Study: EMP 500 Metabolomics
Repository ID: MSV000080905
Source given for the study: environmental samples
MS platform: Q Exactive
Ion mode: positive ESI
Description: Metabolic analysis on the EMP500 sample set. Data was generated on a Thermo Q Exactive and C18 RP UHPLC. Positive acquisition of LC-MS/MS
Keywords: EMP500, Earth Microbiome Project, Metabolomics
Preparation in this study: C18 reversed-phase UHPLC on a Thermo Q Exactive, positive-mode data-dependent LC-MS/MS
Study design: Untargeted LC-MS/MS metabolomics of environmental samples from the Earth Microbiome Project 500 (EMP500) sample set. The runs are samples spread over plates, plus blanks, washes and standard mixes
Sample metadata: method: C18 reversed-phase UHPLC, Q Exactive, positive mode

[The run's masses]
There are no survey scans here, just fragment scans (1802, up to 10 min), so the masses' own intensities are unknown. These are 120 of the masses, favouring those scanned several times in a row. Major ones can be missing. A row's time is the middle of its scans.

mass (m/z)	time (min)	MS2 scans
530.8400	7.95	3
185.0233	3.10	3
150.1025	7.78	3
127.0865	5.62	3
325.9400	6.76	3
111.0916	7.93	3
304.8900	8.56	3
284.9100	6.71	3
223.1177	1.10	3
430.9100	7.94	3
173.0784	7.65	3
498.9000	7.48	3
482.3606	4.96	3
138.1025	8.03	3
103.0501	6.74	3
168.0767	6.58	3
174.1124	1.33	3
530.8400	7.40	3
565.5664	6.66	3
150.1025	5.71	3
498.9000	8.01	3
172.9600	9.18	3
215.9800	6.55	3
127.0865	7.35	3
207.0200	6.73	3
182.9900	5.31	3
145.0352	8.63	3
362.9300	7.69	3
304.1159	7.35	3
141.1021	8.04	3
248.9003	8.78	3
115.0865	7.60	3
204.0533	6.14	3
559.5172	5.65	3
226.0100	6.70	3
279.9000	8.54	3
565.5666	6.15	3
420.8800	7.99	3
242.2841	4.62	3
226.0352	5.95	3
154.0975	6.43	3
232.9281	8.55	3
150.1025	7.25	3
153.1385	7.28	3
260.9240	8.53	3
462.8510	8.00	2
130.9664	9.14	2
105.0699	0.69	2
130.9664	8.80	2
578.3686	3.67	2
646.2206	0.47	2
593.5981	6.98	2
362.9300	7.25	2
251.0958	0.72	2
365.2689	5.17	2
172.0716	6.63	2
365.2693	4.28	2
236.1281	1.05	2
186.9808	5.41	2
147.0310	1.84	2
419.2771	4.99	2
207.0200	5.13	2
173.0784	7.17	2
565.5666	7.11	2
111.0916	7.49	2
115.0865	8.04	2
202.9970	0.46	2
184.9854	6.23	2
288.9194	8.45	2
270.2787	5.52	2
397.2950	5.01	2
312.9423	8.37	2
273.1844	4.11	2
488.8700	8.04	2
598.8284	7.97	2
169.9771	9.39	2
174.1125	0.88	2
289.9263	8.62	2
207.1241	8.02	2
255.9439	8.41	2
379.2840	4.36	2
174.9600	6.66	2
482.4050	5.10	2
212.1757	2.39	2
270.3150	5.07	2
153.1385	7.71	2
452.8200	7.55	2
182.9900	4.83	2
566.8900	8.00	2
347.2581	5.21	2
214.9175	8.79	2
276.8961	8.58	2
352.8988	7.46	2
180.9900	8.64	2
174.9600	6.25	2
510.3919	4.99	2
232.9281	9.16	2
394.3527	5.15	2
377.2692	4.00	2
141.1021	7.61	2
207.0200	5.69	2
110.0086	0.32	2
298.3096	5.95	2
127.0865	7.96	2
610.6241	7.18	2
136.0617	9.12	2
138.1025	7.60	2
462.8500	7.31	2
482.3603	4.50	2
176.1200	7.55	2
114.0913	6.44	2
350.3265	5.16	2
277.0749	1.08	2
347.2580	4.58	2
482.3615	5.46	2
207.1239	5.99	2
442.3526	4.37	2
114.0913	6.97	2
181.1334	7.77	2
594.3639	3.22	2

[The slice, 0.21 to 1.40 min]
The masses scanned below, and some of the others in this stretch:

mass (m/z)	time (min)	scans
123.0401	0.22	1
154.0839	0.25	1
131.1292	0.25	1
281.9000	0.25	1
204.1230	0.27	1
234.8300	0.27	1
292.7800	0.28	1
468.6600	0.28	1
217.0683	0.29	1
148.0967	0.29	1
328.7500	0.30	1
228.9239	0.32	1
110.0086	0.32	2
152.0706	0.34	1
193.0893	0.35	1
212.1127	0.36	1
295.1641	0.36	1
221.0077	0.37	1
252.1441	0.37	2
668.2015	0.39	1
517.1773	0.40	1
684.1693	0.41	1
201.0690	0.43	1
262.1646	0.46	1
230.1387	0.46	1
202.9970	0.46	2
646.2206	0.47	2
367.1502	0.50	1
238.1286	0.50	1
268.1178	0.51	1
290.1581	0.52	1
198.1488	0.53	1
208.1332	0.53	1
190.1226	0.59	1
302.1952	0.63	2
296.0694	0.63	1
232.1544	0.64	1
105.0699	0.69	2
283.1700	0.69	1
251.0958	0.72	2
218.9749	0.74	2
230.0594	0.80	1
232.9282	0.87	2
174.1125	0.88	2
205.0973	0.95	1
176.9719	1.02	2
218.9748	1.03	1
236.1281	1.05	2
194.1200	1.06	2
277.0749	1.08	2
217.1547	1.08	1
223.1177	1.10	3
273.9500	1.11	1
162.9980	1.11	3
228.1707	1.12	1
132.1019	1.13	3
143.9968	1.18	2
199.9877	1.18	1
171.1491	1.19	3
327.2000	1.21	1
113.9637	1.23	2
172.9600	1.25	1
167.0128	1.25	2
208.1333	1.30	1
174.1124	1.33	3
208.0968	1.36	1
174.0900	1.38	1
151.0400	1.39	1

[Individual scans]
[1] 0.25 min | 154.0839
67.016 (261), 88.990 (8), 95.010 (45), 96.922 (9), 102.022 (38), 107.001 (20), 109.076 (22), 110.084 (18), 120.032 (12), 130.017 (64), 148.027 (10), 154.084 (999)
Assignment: C6H13NNaO2+; most likely C6H13NO2 as [M+Na]+. No structure assigned.

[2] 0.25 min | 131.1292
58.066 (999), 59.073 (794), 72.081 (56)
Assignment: C5H15N4+; most likely C5H14N4 as [M+H]+. No structure assigned. Likely class: Organonitrogen compounds.
Ranked candidates for C5H14N4 [M+H]+:
- Agmatine, N=C(N)NCCCCN 14%
- not listed 86%

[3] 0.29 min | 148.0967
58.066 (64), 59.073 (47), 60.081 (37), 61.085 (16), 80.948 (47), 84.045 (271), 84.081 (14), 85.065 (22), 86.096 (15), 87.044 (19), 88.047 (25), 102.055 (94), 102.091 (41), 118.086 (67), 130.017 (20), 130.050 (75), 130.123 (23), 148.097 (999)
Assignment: Ion formula C6H14NO3+; adduct and structure open.

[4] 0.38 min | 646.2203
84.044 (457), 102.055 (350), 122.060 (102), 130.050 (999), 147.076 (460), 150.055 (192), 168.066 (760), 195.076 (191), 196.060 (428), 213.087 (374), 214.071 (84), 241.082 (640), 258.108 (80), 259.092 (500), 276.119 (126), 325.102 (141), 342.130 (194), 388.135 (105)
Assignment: C25H36N5O15+; most likely C25H35N5O15 as [M+H]+. No structure assigned. Likely class: Carboxylic acids and derivatives.

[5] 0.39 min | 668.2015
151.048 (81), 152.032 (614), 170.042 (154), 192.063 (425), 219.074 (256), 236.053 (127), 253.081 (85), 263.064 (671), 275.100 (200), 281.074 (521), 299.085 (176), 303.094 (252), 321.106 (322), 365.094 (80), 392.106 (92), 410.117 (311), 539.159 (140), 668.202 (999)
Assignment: C25H35N5NaO15+; most likely C25H35N5O15 as [M+Na]+. No structure assigned. Likely class: Carboxylic acids and derivatives. This ion alone may not settle the call.

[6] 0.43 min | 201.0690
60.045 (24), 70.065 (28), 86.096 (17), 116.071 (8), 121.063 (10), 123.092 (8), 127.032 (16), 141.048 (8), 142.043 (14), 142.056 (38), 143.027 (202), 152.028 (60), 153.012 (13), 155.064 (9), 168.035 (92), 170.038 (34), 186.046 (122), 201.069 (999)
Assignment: Ion formula probably C8H13N2O2S+.

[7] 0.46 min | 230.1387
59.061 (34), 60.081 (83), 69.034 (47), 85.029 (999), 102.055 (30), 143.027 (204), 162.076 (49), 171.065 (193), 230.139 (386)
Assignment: Lipid: CAR 4:1 (C11H19NO4, [M+H]+). The chain is known only by its carbons and double bonds.

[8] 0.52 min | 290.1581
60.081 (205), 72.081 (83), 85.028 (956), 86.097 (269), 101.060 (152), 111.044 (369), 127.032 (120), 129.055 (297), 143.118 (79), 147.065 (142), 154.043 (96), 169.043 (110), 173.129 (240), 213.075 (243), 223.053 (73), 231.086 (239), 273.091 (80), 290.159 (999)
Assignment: Fragments are those of a acylcarnitine. Mass fits CAR 6:1;O2, C13H23NO6, as [M+H]+.

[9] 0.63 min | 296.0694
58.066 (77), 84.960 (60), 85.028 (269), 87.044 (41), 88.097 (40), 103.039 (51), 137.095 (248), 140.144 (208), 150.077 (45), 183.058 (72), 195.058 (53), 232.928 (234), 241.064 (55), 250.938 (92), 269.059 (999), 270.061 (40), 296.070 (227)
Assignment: Tentative formulas, best first: C12H14N3O4S+ 0.55. The first would be C12H13N3O4S as [M+H]+. Precursor loses HCN to 269.059. Fragments with one fitting formula: 103.039 C4H7O3+, 85.028 C4H5O2+, 58.066 C3H8N+.

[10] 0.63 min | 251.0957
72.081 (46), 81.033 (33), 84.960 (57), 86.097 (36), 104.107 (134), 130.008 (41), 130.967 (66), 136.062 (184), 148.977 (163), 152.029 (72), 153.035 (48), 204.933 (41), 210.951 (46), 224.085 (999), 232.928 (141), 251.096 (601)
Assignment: Tentative formulas, best first: C11H15N4OS+ 0.38. Precursor loses HCN to 224.085.

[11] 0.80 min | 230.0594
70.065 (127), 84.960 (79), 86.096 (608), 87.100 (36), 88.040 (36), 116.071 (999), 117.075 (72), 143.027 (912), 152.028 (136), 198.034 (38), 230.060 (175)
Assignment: Ion formula probably C8H12N3O3S+.

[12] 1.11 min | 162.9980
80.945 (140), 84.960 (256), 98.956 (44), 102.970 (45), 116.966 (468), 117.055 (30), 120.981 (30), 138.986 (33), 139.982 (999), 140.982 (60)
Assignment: Reads as inorganic or metal-containing ion. A better scan would help confirm this.

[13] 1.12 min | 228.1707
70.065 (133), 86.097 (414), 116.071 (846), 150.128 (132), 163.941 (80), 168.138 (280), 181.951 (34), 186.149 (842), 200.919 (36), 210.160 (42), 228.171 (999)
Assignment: Ion formula probably C11H22N3O2+.

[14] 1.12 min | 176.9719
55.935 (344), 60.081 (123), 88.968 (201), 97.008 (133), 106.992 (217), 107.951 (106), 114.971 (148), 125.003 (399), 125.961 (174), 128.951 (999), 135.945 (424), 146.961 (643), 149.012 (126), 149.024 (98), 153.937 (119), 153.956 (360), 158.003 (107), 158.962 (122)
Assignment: Reads as inorganic or metal-containing ion.

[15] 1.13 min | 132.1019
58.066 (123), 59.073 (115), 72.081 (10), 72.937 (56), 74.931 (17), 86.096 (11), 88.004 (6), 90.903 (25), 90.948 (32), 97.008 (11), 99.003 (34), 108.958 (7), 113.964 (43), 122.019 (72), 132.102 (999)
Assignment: Ion formula C6H14NO2+; adduct and structure open.

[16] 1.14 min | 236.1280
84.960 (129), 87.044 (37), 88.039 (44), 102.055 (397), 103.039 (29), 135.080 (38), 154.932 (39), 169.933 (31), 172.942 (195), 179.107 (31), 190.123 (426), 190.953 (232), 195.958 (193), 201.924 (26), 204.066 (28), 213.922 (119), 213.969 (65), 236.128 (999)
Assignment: Ion formula C13H18NO3+; adduct and structure open. A better scan would help confirm this.

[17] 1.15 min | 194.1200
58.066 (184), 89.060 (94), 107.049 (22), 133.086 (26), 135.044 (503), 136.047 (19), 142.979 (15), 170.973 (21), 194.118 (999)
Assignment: C11H16NO2+; most likely C11H15NO2 as [M+H]+. No structure assigned.
Ranked candidates for C11H15NO2 [M+H]+:
- Butyl 4-aminobenzoate, CCCCOC(=O)c1ccc(N)cc1 20%
- pentyl pyridine-4-carboxylate, CCCCCOC(=O)c1ccncc1 4%
- not listed 76%

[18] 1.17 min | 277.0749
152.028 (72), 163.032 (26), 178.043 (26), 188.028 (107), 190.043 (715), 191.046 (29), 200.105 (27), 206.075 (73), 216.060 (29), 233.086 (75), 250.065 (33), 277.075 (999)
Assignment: C12H13N4O2S+; most likely C12H12N4O2S as [M+H]+. No structure assigned.
Ranked candidates for C12H12N4O2S [M+H]+:
- O=C1OCC2CN(c3ncnc4sccc34)CCN12 40%
- not listed 60%

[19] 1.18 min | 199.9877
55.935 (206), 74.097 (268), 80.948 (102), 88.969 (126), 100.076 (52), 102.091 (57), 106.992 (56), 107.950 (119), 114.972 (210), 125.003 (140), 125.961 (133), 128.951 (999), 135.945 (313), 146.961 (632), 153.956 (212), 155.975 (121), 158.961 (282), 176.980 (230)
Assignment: Reads as inorganic or metal-containing ion.

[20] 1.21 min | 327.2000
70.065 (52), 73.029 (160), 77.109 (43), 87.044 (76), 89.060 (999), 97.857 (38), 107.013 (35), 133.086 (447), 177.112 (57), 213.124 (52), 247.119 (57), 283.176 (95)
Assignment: Likely heptaethylene glycol, OCCOCCOCCOCCOCCOCCOCCO (C14H30O8, [M+H]+). Likely class: Organooxygen compounds.
Ranked candidates for C14H30O8 [M+H]+:
- heptaethylene glycol, OCCOCCOCCOCCOCCOCCOCCO 73%
- not listed 27%

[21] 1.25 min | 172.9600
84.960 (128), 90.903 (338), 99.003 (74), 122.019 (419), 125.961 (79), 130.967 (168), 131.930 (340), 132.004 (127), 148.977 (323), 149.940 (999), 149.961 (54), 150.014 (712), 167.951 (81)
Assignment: Reads as inorganic or metal-containing ion.

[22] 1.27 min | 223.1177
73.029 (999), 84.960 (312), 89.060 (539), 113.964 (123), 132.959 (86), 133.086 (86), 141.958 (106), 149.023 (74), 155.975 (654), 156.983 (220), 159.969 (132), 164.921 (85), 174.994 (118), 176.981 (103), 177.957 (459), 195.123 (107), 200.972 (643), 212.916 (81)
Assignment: C9H19O6+; most likely C9H18O6 as [M+H]+. No structure assigned. Some main peaks are unassigned, so the spectrum may be mixed.

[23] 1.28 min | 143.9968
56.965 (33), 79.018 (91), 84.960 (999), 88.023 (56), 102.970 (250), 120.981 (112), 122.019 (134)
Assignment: Reads as inorganic or metal-containing ion.

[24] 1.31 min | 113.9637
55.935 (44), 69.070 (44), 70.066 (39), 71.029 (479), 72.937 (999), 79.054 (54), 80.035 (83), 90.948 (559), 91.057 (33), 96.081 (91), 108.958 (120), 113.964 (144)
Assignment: Probably not a sample metabolite as such: iron adduct ion, FeC2H4NO+.

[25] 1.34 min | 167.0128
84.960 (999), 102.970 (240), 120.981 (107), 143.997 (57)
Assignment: Reads as inorganic or metal-containing ion.

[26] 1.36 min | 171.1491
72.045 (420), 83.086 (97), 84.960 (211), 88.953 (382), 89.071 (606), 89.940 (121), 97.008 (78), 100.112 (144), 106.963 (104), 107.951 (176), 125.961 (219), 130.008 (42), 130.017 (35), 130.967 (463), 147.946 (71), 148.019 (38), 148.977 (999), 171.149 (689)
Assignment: Ion formula probably C9H19N2O+. Some main peaks are unassigned, so the spectrum may be mixed.

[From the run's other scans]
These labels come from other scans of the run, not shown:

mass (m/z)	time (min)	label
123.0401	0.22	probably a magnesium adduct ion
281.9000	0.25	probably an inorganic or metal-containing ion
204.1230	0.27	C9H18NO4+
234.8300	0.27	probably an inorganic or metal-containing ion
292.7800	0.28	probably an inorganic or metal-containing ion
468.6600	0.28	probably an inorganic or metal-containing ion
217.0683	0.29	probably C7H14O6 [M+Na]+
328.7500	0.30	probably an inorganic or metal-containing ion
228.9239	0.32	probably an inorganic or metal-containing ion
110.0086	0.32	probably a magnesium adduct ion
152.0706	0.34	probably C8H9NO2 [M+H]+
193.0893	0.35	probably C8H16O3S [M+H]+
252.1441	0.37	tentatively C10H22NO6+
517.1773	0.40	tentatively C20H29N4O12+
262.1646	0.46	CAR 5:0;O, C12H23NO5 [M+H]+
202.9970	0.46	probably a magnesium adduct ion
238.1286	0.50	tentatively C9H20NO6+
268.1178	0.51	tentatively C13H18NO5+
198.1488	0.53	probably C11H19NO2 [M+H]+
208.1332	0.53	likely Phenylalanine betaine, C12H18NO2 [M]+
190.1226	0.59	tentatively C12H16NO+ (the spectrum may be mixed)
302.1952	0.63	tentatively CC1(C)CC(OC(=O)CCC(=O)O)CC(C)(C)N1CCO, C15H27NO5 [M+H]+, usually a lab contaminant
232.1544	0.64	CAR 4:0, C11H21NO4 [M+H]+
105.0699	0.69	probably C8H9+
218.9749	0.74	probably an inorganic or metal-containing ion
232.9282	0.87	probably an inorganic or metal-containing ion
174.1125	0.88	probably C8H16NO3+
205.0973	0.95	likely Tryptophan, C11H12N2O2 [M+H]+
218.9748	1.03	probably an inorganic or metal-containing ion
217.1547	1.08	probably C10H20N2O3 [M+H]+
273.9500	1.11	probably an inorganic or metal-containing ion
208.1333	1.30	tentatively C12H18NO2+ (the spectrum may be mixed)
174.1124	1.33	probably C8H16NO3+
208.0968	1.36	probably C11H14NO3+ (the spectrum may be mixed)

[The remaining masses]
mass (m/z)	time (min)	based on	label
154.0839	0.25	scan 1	probably C6H13NO2 [M+Na]+
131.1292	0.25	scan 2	probably C5H14N4 [M+H]+
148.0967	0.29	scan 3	C6H14NO3+
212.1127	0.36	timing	probably [M+NH4]+ of the molecule that gives 217.0683 (C7H14O6)
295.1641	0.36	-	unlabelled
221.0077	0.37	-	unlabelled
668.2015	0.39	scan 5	probably C25H35N5O15 [M+Na]+
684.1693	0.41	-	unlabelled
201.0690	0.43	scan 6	tentatively C8H13N2O2S+
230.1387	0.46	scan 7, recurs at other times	CAR 4:1, C11H19NO4 [M+H]+ (perhaps background, or a peak's tail)
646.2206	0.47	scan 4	probably C25H35N5O15 [M+H]+
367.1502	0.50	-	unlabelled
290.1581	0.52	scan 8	CAR 6:1;O2, C13H23NO6 [M+H]+
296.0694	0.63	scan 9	unlabelled
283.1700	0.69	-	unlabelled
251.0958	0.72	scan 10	unlabelled
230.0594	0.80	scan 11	tentatively C8H12N3O3S+
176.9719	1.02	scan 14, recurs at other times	probably an inorganic or metal-containing ion (perhaps background, or a peak's tail)
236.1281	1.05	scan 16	probably C13H18NO3+
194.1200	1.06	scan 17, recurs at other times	probably C11H15NO2 [M+H]+ (perhaps background, or a peak's tail)
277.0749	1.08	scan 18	probably C12H12N4O2S [M+H]+
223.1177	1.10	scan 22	probably C9H18O6 [M+H]+ (the spectrum may be mixed)
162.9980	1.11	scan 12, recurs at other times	probably an inorganic or metal-containing ion (perhaps background, or a peak's tail)
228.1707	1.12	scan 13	tentatively C11H22N3O2+
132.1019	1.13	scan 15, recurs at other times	probably C6H14NO2+ (perhaps background, or a peak's tail)
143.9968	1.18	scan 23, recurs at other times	probably an inorganic or metal-containing ion (perhaps background, or a peak's tail)
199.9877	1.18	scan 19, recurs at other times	probably an inorganic or metal-containing ion (perhaps background, or a peak's tail)
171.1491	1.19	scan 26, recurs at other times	tentatively C9H19N2O+ (the spectrum may be mixed) (perhaps background, or a peak's tail)
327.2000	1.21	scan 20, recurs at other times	likely heptaethylene glycol, C14H30O8 [M+H]+, usually a lab contaminant (perhaps background, or a peak's tail)
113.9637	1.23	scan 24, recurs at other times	probably an iron adduct ion (perhaps background, or a peak's tail)
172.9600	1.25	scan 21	probably an inorganic or metal-containing ion
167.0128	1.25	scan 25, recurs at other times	probably an inorganic or metal-containing ion (perhaps background, or a peak's tail)
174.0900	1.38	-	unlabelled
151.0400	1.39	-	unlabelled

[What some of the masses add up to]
- At 0.29 min, 2 masses probably come from one molecule, C7H14O6: 217.0683 [M+Na]+ and 212.1127 [M+NH4]+.